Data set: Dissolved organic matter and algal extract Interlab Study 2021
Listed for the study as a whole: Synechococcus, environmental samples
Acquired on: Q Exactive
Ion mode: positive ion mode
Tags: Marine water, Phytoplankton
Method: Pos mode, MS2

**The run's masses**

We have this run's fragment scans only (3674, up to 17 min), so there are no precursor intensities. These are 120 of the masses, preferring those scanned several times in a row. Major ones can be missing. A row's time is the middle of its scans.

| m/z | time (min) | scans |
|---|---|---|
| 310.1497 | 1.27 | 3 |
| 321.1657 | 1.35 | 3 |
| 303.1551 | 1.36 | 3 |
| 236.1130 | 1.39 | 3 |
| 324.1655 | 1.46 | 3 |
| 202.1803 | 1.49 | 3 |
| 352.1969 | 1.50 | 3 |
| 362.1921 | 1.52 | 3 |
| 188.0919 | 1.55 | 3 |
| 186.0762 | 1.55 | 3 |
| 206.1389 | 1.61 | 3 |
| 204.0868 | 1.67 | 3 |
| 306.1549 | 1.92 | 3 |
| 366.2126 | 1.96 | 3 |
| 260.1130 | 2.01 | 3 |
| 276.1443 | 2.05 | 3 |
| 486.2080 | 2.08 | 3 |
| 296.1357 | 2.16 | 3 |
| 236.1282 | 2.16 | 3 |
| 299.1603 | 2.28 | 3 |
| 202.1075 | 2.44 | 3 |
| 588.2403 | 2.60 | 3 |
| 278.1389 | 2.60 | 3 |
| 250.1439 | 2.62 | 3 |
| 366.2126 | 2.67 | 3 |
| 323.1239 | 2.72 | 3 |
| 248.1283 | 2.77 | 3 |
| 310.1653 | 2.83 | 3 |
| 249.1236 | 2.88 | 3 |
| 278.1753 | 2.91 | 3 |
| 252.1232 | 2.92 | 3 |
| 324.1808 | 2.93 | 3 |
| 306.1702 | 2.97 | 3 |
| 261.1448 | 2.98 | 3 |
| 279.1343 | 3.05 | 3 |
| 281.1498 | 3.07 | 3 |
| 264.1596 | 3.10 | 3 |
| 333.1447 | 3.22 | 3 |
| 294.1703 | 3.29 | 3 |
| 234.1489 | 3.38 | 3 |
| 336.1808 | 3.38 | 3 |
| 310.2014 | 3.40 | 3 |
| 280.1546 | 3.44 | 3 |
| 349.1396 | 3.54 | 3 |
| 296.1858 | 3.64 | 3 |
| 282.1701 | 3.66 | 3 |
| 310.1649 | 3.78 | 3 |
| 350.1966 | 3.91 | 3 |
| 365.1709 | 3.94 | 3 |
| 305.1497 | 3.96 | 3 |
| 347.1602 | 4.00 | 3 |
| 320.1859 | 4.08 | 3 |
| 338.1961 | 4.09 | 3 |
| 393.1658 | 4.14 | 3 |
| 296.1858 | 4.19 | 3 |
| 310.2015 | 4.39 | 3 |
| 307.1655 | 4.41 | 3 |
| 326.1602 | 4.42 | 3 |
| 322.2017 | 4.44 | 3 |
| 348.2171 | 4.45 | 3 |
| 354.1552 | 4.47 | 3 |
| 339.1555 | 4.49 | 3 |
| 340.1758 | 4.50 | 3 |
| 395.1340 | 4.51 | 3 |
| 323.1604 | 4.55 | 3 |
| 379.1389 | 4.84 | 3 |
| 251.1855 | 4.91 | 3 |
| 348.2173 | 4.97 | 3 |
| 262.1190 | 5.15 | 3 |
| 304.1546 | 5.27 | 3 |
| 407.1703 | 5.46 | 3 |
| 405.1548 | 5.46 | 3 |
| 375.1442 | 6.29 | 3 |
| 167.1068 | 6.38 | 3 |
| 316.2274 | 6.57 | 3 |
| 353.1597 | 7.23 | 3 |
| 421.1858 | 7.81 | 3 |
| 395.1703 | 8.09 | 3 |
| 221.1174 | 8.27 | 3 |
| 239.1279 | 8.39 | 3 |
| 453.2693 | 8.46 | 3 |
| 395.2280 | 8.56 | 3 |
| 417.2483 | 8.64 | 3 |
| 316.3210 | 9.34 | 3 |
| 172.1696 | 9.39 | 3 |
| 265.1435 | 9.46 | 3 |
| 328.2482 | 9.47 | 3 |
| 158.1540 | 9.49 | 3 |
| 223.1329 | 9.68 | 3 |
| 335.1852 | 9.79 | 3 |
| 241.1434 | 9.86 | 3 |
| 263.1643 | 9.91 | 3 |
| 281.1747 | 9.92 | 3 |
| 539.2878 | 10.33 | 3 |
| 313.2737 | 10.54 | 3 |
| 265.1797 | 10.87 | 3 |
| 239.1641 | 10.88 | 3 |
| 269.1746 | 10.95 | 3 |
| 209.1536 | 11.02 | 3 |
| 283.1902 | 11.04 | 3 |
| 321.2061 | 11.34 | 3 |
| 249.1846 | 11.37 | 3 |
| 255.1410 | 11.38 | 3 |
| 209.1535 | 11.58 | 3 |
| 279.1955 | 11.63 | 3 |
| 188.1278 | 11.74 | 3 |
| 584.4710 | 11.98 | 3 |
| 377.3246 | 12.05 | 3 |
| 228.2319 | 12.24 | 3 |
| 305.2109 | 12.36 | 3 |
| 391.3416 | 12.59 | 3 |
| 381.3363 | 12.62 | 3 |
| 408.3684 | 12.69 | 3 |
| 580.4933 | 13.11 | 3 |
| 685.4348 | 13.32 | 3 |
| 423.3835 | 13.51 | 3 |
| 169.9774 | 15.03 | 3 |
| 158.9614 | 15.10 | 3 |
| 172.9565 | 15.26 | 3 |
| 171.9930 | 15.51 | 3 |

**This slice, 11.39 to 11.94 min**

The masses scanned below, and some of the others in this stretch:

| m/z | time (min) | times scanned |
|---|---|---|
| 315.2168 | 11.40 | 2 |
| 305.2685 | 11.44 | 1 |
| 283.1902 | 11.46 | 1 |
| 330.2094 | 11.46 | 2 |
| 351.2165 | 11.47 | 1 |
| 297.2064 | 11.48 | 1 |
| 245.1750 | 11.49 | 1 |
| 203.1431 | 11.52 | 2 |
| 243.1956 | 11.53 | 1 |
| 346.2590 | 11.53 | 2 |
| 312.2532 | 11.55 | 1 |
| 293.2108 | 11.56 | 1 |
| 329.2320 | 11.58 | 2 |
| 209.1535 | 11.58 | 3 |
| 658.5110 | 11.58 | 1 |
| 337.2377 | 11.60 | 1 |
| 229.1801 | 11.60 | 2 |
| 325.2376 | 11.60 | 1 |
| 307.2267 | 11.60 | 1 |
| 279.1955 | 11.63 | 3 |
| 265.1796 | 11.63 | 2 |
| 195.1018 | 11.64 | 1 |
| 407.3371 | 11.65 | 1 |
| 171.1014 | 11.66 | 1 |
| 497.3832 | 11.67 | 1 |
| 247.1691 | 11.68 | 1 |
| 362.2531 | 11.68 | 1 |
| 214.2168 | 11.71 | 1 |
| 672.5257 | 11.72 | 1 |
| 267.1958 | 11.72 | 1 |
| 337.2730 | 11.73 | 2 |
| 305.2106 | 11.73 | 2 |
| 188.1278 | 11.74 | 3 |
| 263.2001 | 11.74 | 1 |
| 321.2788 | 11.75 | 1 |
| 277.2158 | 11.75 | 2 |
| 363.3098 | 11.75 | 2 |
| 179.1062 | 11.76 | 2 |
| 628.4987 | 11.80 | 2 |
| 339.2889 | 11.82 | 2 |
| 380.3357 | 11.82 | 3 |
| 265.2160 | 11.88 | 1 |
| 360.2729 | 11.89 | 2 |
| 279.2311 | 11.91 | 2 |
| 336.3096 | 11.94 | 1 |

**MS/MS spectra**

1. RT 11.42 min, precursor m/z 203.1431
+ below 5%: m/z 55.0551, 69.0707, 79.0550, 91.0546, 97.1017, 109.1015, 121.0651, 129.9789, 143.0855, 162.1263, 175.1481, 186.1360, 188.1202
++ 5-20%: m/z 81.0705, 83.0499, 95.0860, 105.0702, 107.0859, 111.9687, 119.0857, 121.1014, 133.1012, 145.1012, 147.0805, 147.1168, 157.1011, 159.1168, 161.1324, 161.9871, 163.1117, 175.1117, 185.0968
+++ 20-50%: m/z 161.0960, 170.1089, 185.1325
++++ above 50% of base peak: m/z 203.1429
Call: Composition C14H19O+; not identified further. (p = 0.99).
Peaks: 55.0551 C4H7+; 69.0707 C5H9+; 79.0550 C6H7+; 81.0705 C6H9+; 83.0499 C5H7O+; 91.0546 C7H7+; 95.0860 C7H11+; 97.1017 C7H13+; 105.0702 C8H9+ loss of C6H10O; 107.0859 C8H11+ loss of C6H8O; 109.1015 C8H13+ loss of C6H6O; 119.0857 C9H11+ loss of C5H8O; 121.0651 C8H9O+ loss of C6H10; 143.0855 C11H11+ loss of C3H8O; 145.1012 C11H13+ loss of C3H6O; 147.0805 C10H11O+ loss of C4H8; 147.1168 C11H15+ loss of C3H4O; 157.1011 C12H13+ loss of C2H6O; 159.1168 C12H15+ loss of C2H4O; 161.0960 C11H13O+ loss of C3H6; 161.1324 C12H17+ loss of C2H2O; 163.1117 C11H15O+ loss of C3H4; 170.1089 C13H14+•; 175.1117 C12H15O+ loss of C2H4; 175.1481 C13H19+ loss of CO; 185.1325 C14H17+ loss of H2O; 203.1429 precursor

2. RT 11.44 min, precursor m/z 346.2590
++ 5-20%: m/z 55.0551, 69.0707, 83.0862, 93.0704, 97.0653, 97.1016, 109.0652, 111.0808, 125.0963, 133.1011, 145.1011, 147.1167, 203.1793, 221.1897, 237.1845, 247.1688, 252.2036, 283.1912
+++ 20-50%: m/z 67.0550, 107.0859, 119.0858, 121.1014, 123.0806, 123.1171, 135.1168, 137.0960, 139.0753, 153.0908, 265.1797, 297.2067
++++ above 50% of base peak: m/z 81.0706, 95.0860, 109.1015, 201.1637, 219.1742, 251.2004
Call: Likely formula C18H32O5 ([M+NH4]+, ion C18H36NO5+). (p = 0.99).
Peaks: 55.0551 C4H7+; 67.0550 C5H7+; 69.0707 C5H9+; 81.0706 C6H9+; 83.0862 C6H11+; 93.0704 C7H9+; 95.0860 C7H11+; 97.0653 C6H9O+; 97.1016 C7H13+; 107.0859 C8H11+; 109.0652 C7H9O+; 109.1015 C8H13+; 111.0808 C7H11O+; 119.0858 C9H11+; 123.1171 C9H15+; 125.0963 C8H13O+; 135.1168 C10H15+; 137.0960 C9H13O+; 139.0753 C8H11O2+; 145.1011 C11H13+; 147.1167 C11H15+; 153.0908 C9H13O2+; 201.1637 C15H21+; 203.1793 C15H23+; 219.1742 C15H23O+; 221.1897 C15H25O+; 251.2004 C16H27O2+; 265.1797 C16H25O3+; 283.1912 C16H27O4+; 297.2067 C17H29O4+

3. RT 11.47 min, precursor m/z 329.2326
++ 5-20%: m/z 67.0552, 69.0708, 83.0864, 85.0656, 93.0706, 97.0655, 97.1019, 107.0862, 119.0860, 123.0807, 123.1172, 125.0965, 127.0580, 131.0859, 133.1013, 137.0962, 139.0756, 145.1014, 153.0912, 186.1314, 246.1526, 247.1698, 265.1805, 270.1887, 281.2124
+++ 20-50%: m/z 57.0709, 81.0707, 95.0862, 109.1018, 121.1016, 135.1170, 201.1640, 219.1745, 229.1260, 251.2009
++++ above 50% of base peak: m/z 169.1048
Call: Elutes with scan 2, and together they fit one molecule, C18H32O5, as [M+NH4]+ there and [M+H]+ here. The ion is then C18H33O5+.
Peaks: 57.0709 C4H9+; 67.0552 C5H7+; 69.0708 C5H9+; 81.0707 C6H9+; 83.0864 C6H11+; 85.0656 C5H9O+; 93.0706 C7H9+; 95.0862 C7H11+; 97.0655 C6H9O+; 97.1019 C7H13+; 107.0862 C8H11+; 109.1018 C8H13+; 119.0860 C9H11+; 123.1172 C9H15+; 125.0965 C8H13O+; 131.0859 C10H11+; 135.1170 C10H15+; 137.0962 C9H13O+; 139.0756 C8H11O2+; 145.1014 C11H13+; 153.0912 C9H13O2+; 201.1640 C15H21+; 219.1745 C15H23O+; 247.1698 C16H23O2+; 251.2009 C16H27O2+ loss of C2H6O3; 265.1805 C16H25O3+; 281.2124 C17H29O3+ loss of CH4O2

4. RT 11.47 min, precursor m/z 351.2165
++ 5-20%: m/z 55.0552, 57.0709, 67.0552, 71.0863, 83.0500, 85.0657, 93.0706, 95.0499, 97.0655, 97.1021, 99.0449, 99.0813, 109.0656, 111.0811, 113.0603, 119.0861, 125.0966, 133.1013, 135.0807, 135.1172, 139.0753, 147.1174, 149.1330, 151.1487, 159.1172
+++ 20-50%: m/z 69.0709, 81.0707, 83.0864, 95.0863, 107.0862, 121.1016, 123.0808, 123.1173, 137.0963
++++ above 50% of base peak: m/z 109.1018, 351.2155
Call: Level 3: related to the [M+H]+ ion of 1,5,9-trihydroxy-5,7,7-trimethyl-4,5a,6,8,8a,9-hexahydro-1H-azuleno[5,6-c]furan-3-one, CC1(C)CC2C(O)C3=C(CC(C)(O)C2C1)C(=O)OC3O, with +C5H8 (+68.0626 Da). 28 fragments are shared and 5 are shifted. That gives C20H30O5 ([M+H]+). The link is tentative.
Peaks: 55.0552 C4H7+; 57.0709 C4H9+; 67.0552 C5H7+; 69.0709 C5H9+; 81.0707 C6H9+; 83.0500 C5H7O+; 83.0864 C6H11+; 85.0657 C5H9O+; 93.0706 C7H9+; 95.0499 C6H7O+; 95.0863 C7H11+; 97.0655 C6H9O+; 97.1021 C7H13+; 107.0862 C8H11+; 109.0656 C7H9O+; 109.1018 C8H13+; 111.0811 C7H11O+; 119.0861 C9H11+; 123.1173 C9H15+; 125.0966 C8H13O+; 135.0807 C9H11O+; 135.1172 C10H15+; 147.1174 C11H15+; 149.1330 C11H17+; 151.1487 C11H19+; 159.1172 C12H15+; 351.2155 precursor

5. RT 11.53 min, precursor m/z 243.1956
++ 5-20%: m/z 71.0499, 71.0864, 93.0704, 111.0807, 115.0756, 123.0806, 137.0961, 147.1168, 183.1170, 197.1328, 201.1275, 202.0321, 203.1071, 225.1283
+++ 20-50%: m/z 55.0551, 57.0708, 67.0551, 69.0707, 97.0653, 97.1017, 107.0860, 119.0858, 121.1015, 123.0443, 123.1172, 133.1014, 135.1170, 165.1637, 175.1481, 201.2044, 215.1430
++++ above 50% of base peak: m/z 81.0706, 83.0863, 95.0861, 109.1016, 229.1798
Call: Likely formula C14H26O3 ([M+H]+, ion C14H27O3+). (p = 0.94).
Peaks: 55.0551 C4H7+; 57.0708 C4H9+; 67.0551 C5H7+; 69.0707 C5H9+; 71.0499 C4H7O+; 71.0864 C5H11+; 81.0706 C6H9+; 83.0863 C6H11+; 93.0704 C7H9+; 95.0861 C7H11+; 97.0653 C6H9O+; 97.1017 C7H13+; 107.0860 C8H11+; 109.1016 C8H13+; 111.0807 C7H11O+; 115.0756 C6H11O2+; 119.0858 C9H11+; 123.1172 C9H15+; 147.1168 C11H15+; 165.1637 C12H21+ loss of C2H6O3; 175.1481 C13H19+; 229.1798 C13H25O3+ loss of CH2
Possible structures for C14H26O3 [M+H]+ (probability): methyl 11-oxotridecanoate, CCC(=O)CCCCCCCCCC(=O)OC 0.13; not listed 0.87

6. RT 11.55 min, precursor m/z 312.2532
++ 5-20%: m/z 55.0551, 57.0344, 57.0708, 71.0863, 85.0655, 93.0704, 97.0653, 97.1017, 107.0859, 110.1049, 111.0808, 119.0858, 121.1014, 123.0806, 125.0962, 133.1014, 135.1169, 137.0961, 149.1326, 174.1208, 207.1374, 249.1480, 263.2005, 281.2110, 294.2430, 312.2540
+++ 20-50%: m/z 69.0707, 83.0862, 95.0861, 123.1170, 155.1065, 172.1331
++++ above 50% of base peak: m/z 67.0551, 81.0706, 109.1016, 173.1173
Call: Composition C18H34NO3+; not identified further. (p = 1.00).
Peaks: 55.0551 C4H7+; 57.0344 C3H5O+; 57.0708 C4H9+; 67.0551 C5H7+; 69.0707 C5H9+; 71.0863 C5H11+; 81.0706 C6H9+; 83.0862 C6H11+; 85.0655 C5H9O+; 93.0704 C7H9+; 95.0861 C7H11+; 97.0653 C6H9O+; 97.1017 C7H13+; 107.0859 C8H11+; 109.1016 C8H13+; 111.0808 C7H11O+; 119.0858 C9H11+; 123.1170 C9H15+; 125.0962 C8H13O+; 135.1169 C10H15+; 137.0961 C9H13O+; 149.1326 C11H17+; 155.1065 C9H15O2+; 172.1331 C9H18NO2+; 173.1173 C9H17O3+; 263.2005 C17H27O2+; 281.2110 C17H29O3+ loss of CH5N; 294.2430 C18H32NO2+ loss of H2O; 312.2540 precursor

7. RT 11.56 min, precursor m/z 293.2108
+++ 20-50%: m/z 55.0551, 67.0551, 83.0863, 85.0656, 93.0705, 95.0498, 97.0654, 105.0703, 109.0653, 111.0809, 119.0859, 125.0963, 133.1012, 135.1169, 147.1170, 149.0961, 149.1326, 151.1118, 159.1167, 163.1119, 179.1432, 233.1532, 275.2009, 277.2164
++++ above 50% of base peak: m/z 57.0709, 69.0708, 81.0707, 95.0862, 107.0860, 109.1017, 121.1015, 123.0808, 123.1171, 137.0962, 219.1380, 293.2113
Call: Tentative composition C18H29O3+. (p = 0.80).
Peaks: 55.0551 C4H7+; 57.0709 C4H9+; 67.0551 C5H7+; 69.0708 C5H9+; 81.0707 C6H9+; 83.0863 C6H11+; 85.0656 C5H9O+; 93.0705 C7H9+; 95.0498 C6H7O+; 95.0862 C7H11+; 97.0654 C6H9O+; 105.0703 C8H9+; 107.0860 C8H11+; 109.0653 C7H9O+; 109.1017 C8H13+; 111.0809 C7H11O+; 119.0859 C9H11+; 123.1171 C9H15+; 125.0963 C8H13O+; 135.1169 C10H15+; 137.0962 C9H13O+; 147.1170 C11H15+; 149.0961 C10H13O+; 149.1326 C11H17+; 151.1118 C10H15O+; 159.1167 C12H15+; 163.1119 C11H15O+; 179.1432 C12H19O+; 219.1380 C14H19O2+ loss of C4H10O; 275.2009 C18H27O2+ loss of H2O; 293.2113 precursor

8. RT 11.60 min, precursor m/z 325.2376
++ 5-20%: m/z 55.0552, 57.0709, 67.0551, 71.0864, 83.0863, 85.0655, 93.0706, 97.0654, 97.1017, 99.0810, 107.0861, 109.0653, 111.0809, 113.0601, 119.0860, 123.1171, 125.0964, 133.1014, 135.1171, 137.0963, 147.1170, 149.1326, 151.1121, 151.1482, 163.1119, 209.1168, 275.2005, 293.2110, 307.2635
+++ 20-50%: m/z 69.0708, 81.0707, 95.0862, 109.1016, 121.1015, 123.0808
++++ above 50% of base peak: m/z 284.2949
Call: Tentative composition C19H33O4+. (p = 0.63).
Peaks: 55.0552 C4H7+; 57.0709 C4H9+; 67.0551 C5H7+; 69.0708 C5H9+; 71.0864 C5H11+; 81.0707 C6H9+; 83.0863 C6H11+; 85.0655 C5H9O+; 93.0706 C7H9+; 95.0862 C7H11+; 97.0654 C6H9O+; 97.1017 C7H13+; 99.0810 C6H11O+; 107.0861 C8H11+; 109.0653 C7H9O+; 109.1016 C8H13+; 111.0809 C7H11O+; 113.0601 C6H9O2+; 119.0860 C9H11+; 123.1171 C9H15+; 125.0964 C8H13O+; 135.1171 C10H15+; 137.0963 C9H13O+; 147.1170 C11H15+; 149.1326 C11H17+; 151.1121 C10H15O+; 151.1482 C11H19+; 163.1119 C11H15O+; 275.2005 C18H27O2+; 293.2110 C18H29O3+ loss of CH4O

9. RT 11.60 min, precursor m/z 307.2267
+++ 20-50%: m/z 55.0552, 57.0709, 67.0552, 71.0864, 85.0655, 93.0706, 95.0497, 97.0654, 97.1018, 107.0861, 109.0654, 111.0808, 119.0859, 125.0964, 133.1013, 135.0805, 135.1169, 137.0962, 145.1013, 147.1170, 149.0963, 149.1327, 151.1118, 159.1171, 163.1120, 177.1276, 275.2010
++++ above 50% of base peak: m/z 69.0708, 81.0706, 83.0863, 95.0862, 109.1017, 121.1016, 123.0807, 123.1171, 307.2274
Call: Composition C19H31O3+; not identified further. (p = 1.00).
Peaks: 55.0552 C4H7+; 57.0709 C4H9+; 67.0552 C5H7+; 69.0708 C5H9+; 71.0864 C5H11+; 81.0706 C6H9+; 83.0863 C6H11+; 85.0655 C5H9O+; 93.0706 C7H9+; 95.0497 C6H7O+; 95.0862 C7H11+; 97.0654 C6H9O+; 97.1018 C7H13+; 107.0861 C8H11+; 109.0654 C7H9O+; 109.1017 C8H13+; 111.0808 C7H11O+; 119.0859 C9H11+; 123.1171 C9H15+; 125.0964 C8H13O+; 135.0805 C9H11O+; 135.1169 C10H15+; 137.0962 C9H13O+; 145.1013 C11H13+; 147.1170 C11H15+; 149.0963 C10H13O+; 149.1327 C11H17+; 151.1118 C10H15O+; 159.1171 C12H15+; 163.1120 C11H15O+; 177.1276 C12H17O+; 275.2010 C18H27O2+ loss of CH4O; 307.2274 precursor

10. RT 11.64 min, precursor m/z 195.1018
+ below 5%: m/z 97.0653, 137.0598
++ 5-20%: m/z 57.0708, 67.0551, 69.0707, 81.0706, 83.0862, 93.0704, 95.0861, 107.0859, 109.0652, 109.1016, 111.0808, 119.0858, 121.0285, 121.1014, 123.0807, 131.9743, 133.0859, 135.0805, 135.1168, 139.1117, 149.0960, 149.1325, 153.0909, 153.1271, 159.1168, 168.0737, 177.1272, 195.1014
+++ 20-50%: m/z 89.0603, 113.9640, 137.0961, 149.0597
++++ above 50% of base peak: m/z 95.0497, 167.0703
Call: Composition C11H15O3+; not identified further. (p = 1.00).
Peaks: 57.0708 C4H9+; 67.0551 C5H7+; 69.0707 C5H9+; 81.0706 C6H9+; 83.0862 C6H11+; 93.0704 C7H9+; 95.0497 C6H7O+; 95.0861 C7H11+; 97.0653 C6H9O+ loss of C5H6O2; 107.0859 C8H11+ loss of C3H4O3; 109.0652 C7H9O+ loss of C4H6O2; 109.1016 C8H13+ loss of C3H2O3; 111.0808 C7H11O+ loss of C4H4O2; 119.0858 C9H11+ loss of C2H4O3; 121.0285 C7H5O2+ loss of C4H10O; 135.0805 C9H11O+ loss of C2H4O2; 137.0598 C8H9O2+ loss of C3H6O; 137.0961 C9H13O+ loss of C2H2O2; 139.1117 C9H15O+ loss of C2O2; 149.0597 C9H9O2+ loss of C2H6O; 149.0960 C10H13O+ loss of CH2O2; 153.0909 C9H13O2+ loss of C2H2O; 167.0703 C9H11O3+ loss of C2H4; 195.1014 precursor

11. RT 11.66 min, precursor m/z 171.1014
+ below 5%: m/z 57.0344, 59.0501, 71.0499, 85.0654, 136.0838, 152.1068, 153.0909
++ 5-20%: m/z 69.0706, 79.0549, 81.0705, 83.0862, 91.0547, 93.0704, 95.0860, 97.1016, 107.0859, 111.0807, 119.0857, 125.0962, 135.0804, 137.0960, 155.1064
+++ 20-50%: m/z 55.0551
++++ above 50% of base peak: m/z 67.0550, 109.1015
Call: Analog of FA 9:2; mass difference +15.9949, +O. (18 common, 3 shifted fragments) Formula C9H14O3, [M+H]+. The formula is firmer than the structure.
Peaks: 55.0551 C4H7+; 57.0344 C3H5O+; 59.0501 C3H7O+; 67.0550 C5H7+; 69.0706 C5H9+; 71.0499 C4H7O+; 79.0549 C6H7+ loss of C3H8O3; 81.0705 C6H9+ loss of C3H6O3; 83.0862 C6H11+ loss of C3H4O3; 85.0654 C5H9O+ loss of C4H6O2; 91.0547 C7H7+; 93.0704 C7H9+ loss of C2H6O3; 95.0860 C7H11+ loss of C2H4O3; 107.0859 C8H11+ loss of CH2O2 + H2O; 109.1015 C8H13+ loss of CH2O3; 111.0807 C7H11O+ loss of C2H4O2; 125.0962 C8H13O+ loss of CH2O2; 135.0804 C9H11O+ loss of 2 H2O; 153.0909 C9H13O2+ loss of H2O

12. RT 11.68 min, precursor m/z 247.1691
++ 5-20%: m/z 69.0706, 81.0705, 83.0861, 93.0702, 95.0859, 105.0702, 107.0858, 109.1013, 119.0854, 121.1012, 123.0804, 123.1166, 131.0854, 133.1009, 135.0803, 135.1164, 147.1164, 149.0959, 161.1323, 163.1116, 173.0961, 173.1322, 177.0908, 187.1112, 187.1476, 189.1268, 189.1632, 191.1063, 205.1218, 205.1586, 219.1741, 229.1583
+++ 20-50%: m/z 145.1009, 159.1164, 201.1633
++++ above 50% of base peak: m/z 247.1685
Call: Composition C16H23O2+; not identified further. (p = 0.99).
Peaks: 69.0706 C5H9+; 81.0705 C6H9+; 83.0861 C6H11+; 93.0702 C7H9+; 95.0859 C7H11+; 105.0702 C8H9+; 107.0858 C8H11+; 109.1013 C8H13+; 119.0854 C9H11+; 123.1166 C9H15+; 131.0854 C10H11+; 135.0803 C9H11O+; 135.1164 C10H15+; 145.1009 C11H13+; 147.1164 C11H15+; 149.0959 C10H13O+ loss of C6H10O; 159.1164 C12H15+ loss of C4H8O2; 161.1323 C12H17+ loss of C4H6O2; 163.1116 C11H15O+ loss of C5H8O; 173.0961 C12H13O+ loss of C4H10O; 173.1322 C13H17+ loss of C3H6O2; 177.0908 C11H13O2+ loss of C5H10; 191.1063 C12H15O2+ loss of C4H8; 205.1586 C14H21O+ loss of C2H2O; 219.1741 C15H23O+ loss of CO; 247.1685 precursor

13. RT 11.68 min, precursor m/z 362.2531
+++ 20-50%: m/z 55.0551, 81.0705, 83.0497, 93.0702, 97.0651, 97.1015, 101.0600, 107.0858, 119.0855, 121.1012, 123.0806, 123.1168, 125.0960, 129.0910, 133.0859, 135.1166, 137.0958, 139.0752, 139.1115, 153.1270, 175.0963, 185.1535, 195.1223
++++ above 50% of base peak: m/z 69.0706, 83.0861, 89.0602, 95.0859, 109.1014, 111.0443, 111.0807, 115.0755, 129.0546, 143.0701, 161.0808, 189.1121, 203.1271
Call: Likely formula C18H32O6 ([M+NH4]+, ion C18H36NO6+). (p = 0.91).
Peaks: 55.0551 C4H7+; 69.0706 C5H9+; 81.0705 C6H9+; 83.0497 C5H7O+; 83.0861 C6H11+; 89.0602 C4H9O2+; 93.0702 C7H9+; 95.0859 C7H11+; 97.0651 C6H9O+; 97.1015 C7H13+; 101.0600 C5H9O2+; 107.0858 C8H11+; 109.1014 C8H13+; 111.0443 C6H7O2+; 111.0807 C7H11O+; 115.0755 C6H11O2+; 119.0855 C9H11+; 123.1168 C9H15+; 125.0960 C8H13O+; 129.0546 C6H9O3+; 129.0910 C7H13O2+; 135.1166 C10H15+; 137.0958 C9H13O+; 139.0752 C8H11O2+; 139.1115 C9H15O+; 143.0701 C7H11O3+; 153.1270 C10H17O+; 161.0808 C7H13O4+; 175.0963 C8H15O4+; 185.1535 C11H21O2+; 189.1121 C9H17O4+; 195.1223 C8H19O5+

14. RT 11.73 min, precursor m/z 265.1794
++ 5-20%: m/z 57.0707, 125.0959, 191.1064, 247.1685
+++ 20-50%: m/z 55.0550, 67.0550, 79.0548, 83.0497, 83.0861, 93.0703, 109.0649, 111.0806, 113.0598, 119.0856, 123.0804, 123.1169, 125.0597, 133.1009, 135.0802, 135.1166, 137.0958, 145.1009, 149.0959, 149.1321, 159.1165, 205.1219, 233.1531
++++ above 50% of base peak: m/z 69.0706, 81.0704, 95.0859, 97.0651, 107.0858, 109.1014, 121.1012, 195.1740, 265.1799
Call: Level 3: related to the [M+H]+ ion of 4,4a-Dimethyl-6-prop-1-en-2-yl-1,3,4,5,6,7-hexahydronaphthalen-2-one, C=C(C)C1CC=C2CC(=O)CC(C)C2(C)C1, with +CH2O2 (+46.0055 Da). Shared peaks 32, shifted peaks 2. Ion C16H25O3+, neutral C16H24O3. The formula is firmer than the structure.
Peaks: 55.0550 C4H7+; 57.0707 C4H9+; 67.0550 C5H7+; 69.0706 C5H9+; 79.0548 C6H7+; 81.0704 C6H9+; 83.0497 C5H7O+; 83.0861 C6H11+; 93.0703 C7H9+; 95.0859 C7H11+; 97.0651 C6H9O+; 107.0858 C8H11+; 109.0649 C7H9O+; 109.1014 C8H13+; 111.0806 C7H11O+; 113.0598 C6H9O2+; 119.0856 C9H11+; 123.1169 C9H15+; 125.0597 C7H9O2+; 125.0959 C8H13O+; 135.0802 C9H11O+; 135.1166 C10H15+; 137.0958 C9H13O+; 145.1009 C11H13+; 149.0959 C10H13O+; 149.1321 C11H17+; 159.1165 C12H15+; 191.1064 C12H15O2+ loss of C4H10O; 265.1799 precursor

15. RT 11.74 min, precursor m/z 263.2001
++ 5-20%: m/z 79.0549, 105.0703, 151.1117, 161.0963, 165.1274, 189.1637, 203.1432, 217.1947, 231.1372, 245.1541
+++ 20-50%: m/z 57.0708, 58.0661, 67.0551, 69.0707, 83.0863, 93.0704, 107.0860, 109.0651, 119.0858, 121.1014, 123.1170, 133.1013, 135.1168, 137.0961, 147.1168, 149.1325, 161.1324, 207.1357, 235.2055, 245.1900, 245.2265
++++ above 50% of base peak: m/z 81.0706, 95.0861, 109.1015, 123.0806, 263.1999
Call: Composition C17H27O2+; not identified further. (p = 1.00).
Peaks: 57.0708 C4H9+; 67.0551 C5H7+; 69.0707 C5H9+; 79.0549 C6H7+; 81.0706 C6H9+; 83.0863 C6H11+; 93.0704 C7H9+; 95.0861 C7H11+; 105.0703 C8H9+; 107.0860 C8H11+; 109.0651 C7H9O+; 109.1015 C8H13+; 119.0858 C9H11+; 123.1170 C9H15+; 135.1168 C10H15+; 137.0961 C9H13O+; 147.1168 C11H15+; 149.1325 C11H17+; 151.1117 C10H15O+; 161.0963 C11H13O+; 161.1324 C12H17+; 165.1274 C11H17O+ loss of C6H10O; 189.1637 C14H21+ loss of C3H6O2; 203.1432 C14H19O+ loss of C3H8O; 235.2055 C16H27O+ loss of CO; 245.1900 C17H25O+ loss of H2O; 263.1999 precursor

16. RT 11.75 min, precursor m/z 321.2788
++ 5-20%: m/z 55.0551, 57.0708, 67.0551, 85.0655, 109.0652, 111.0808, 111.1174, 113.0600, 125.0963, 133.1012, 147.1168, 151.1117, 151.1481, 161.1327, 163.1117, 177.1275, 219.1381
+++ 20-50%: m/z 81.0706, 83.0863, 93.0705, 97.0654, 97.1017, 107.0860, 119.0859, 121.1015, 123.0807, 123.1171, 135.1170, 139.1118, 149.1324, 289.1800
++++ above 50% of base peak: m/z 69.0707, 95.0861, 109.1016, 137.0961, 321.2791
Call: Composition C21H37O2+; not identified further. (p = 0.98).
Peaks: 55.0551 C4H7+; 57.0708 C4H9+; 67.0551 C5H7+; 69.0707 C5H9+; 81.0706 C6H9+; 83.0863 C6H11+; 85.0655 C5H9O+; 93.0705 C7H9+; 95.0861 C7H11+; 97.0654 C6H9O+; 97.1017 C7H13+; 107.0860 C8H11+; 109.0652 C7H9O+; 109.1016 C8H13+; 111.0808 C7H11O+; 111.1174 C8H15+; 113.0600 C6H9O2+; 119.0859 C9H11+; 123.1171 C9H15+; 125.0963 C8H13O+; 135.1170 C10H15+; 137.0961 C9H13O+; 139.1118 C9H15O+; 147.1168 C11H15+; 149.1324 C11H17+; 151.1117 C10H15O+; 151.1481 C11H19+; 161.1327 C12H17+; 163.1117 C11H15O+; 177.1275 C12H17O+; 321.2791 precursor

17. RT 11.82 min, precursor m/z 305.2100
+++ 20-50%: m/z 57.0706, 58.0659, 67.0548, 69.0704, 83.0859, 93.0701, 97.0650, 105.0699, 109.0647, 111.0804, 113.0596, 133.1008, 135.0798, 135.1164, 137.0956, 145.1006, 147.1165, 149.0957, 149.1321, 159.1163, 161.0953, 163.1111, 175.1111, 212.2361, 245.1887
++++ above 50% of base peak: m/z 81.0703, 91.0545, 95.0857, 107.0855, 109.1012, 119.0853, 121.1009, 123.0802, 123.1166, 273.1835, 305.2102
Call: Composition C19H29O3+; not identified further. (p = 1.00).
Peaks: 57.0706 C4H9+; 67.0548 C5H7+; 69.0704 C5H9+; 81.0703 C6H9+; 83.0859 C6H11+; 91.0545 C7H7+; 93.0701 C7H9+; 95.0857 C7H11+; 97.0650 C6H9O+; 105.0699 C8H9+; 107.0855 C8H11+; 109.0647 C7H9O+; 109.1012 C8H13+; 111.0804 C7H11O+; 113.0596 C6H9O2+; 119.0853 C9H11+; 123.1166 C9H15+; 135.1164 C10H15+; 137.0956 C9H13O+; 147.1165 C11H15+; 149.0957 C10H13O+; 149.1321 C11H17+; 305.2102 precursor

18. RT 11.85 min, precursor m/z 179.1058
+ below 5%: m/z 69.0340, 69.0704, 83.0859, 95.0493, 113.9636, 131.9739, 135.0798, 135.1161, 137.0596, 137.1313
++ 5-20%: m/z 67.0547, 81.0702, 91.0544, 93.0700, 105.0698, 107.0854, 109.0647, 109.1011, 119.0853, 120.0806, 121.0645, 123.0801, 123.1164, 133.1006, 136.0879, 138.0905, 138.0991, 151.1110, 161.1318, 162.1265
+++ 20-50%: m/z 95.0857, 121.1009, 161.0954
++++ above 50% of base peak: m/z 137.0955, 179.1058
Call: Likely formula C11H14O2 ([M+H]+, ion C11H15O2+). (p = 0.82). Likely class: Organooxygen compounds.
Peaks: 67.0547 C5H7+; 81.0702 C6H9+ loss of C5H6O2; 91.0544 C7H7+ loss of C4H8O2; 93.0700 C7H9+ loss of C4H6O2; 95.0857 C7H11+ loss of C4H4O2; 105.0698 C8H9+ loss of C3H6O2; 107.0854 C8H11+ loss of C3H4O2; 109.0647 C7H9O+ loss of C4H6O; 109.1011 C8H13+ loss of C3H2O2; 119.0853 C9H11+ loss of C2H4O2; 121.0645 C8H9O+ loss of C3H6O; 123.1164 C9H15+ loss of C2O2; 137.0596 C8H9O2+ loss of C3H6; 179.1058 precursor
Possible structures for C11H14O2 [M+H]+ (probability): 3-acetyl-2,4,4-trimethylcyclohexa-2,5-dien-1-one, CC(=O)C1=C(C)C(=O)C=CC1(C)C 0.16; 2,6-dimethyl-6-(2-oxopropyl)cyclohexa-2,4-dien-1-one, CC(=O)CC1(C)C=CC=C(C)C1=O 0.10; 5-acetyl-4,6,6-trimethylcyclohexa-2,4-dien-1-one, CC(=O)C1=C(C)C=CC(=O)C1(C)C 0.07; not listed 0.67

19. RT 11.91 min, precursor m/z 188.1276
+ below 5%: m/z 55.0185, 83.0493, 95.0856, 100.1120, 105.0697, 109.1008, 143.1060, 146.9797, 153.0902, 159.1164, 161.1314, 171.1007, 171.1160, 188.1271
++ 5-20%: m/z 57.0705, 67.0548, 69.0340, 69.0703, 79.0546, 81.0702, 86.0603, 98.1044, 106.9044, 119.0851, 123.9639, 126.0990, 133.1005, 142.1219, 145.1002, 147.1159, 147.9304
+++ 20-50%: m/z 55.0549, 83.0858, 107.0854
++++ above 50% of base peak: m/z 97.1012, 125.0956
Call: This mass peaks at the same time as that of scan 11, and together they fit one molecule, C9H14O3, as [M+H]+ there and [M+NH4]+ here. That would make the ion C9H18NO3+.
Peaks: 55.0185 C3H3O+; 55.0549 C4H7+; 57.0705 C4H9+; 67.0548 C5H7+; 69.0340 C4H5O+; 69.0703 C5H9+; 79.0546 C6H7+; 81.0702 C6H9+; 83.0858 C6H11+; 97.1012 C7H13+ loss of C2H5NO3; 105.0697 C8H9+; 107.0854 C8H11+; 125.0956 C8H13O+ loss of CH5NO2; 188.1271 precursor

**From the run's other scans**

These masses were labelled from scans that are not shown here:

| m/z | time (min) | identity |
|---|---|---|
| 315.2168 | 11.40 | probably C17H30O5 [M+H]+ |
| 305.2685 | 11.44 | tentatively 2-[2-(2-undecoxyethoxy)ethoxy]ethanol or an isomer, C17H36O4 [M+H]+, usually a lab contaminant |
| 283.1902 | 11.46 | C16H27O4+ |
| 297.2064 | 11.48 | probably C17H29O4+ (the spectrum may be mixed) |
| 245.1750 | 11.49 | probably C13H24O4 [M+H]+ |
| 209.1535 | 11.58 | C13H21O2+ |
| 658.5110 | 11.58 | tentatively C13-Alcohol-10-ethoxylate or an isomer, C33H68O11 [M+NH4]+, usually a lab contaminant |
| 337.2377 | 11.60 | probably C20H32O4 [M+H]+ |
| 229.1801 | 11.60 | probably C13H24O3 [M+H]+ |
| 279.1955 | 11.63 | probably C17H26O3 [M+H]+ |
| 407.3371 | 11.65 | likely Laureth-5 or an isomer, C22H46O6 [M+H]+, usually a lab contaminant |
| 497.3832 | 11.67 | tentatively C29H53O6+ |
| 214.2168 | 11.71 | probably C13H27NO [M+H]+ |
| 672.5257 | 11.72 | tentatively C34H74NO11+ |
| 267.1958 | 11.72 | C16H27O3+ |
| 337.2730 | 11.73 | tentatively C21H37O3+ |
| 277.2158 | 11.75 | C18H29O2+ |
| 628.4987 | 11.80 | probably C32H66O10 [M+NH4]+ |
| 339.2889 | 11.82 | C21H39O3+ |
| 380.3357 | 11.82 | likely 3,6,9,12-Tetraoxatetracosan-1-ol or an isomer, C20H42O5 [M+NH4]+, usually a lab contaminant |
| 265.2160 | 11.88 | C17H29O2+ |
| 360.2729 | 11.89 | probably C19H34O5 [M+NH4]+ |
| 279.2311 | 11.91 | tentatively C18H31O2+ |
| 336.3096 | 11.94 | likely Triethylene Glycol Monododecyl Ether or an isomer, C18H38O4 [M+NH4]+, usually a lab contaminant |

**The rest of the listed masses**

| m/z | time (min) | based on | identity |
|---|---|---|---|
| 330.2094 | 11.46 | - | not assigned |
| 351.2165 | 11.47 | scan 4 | probably C20H30O5 [M+H]+ |
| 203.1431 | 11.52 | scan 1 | C14H19O+ |
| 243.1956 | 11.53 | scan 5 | probably C14H26O3 [M+H]+ |
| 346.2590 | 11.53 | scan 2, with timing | probably [M+NH4]+ of the molecule that gives 329.2320 (C18H32O5) |
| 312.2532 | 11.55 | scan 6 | C18H34NO3+ |
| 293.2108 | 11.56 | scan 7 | tentatively C18H29O3+ |
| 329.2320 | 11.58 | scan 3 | probably C18H32O5 [M+H]+ |
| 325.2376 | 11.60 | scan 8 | tentatively C19H33O4+ |
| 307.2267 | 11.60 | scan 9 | C19H31O3+ |
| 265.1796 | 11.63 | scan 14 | probably C16H24O3 [M+H]+ |
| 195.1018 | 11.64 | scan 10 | C11H15O3+ |
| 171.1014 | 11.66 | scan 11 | probably C9H14O3 [M+H]+ |
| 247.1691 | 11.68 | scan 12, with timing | probably [M+H-H2O]+ of the molecule that gives 265.1796 (C16H24O3) |
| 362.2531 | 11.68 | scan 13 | probably C18H32O6 [M+NH4]+ |
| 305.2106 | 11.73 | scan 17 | C19H29O3+ |
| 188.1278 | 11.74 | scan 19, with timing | probably [M+NH4]+ of the molecule that gives 171.1014 (C9H14O3) |
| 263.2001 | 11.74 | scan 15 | C17H27O2+ |
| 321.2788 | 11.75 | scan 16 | C21H37O2+ |
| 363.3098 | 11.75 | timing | probably [M+H]+ of the molecule that gives 380.3357 (likely 3,6,9,12-Tetraoxatetracosan-1-ol or an isomer), usually a lab contaminant |
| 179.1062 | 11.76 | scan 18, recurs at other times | probably C11H14O2 [M+H]+ (perhaps background, or a peak's tail) |

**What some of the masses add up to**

- At 11.58 min, 2 masses probably come from one molecule, C18H32O5: 329.2320 [M+H]+ and 346.2590 [M+NH4]+.
- At 11.63 min, 2 masses probably come from one molecule, C16H24O3: 265.1796 [M+H]+ and 247.1691 [M+H-H2O]+.
- At 11.66 min, 2 masses probably come from one molecule, C9H14O3: 171.1014 [M+H]+ and 188.1278 [M+NH4]+.
- At 11.82 min, 2 masses probably come from one molecule, likely 3,6,9,12-Tetraoxatetracosan-1-ol or an isomer (C20H42O5), usually a lab contaminant: 380.3357 [M+NH4]+ and 363.3098 [M+H]+.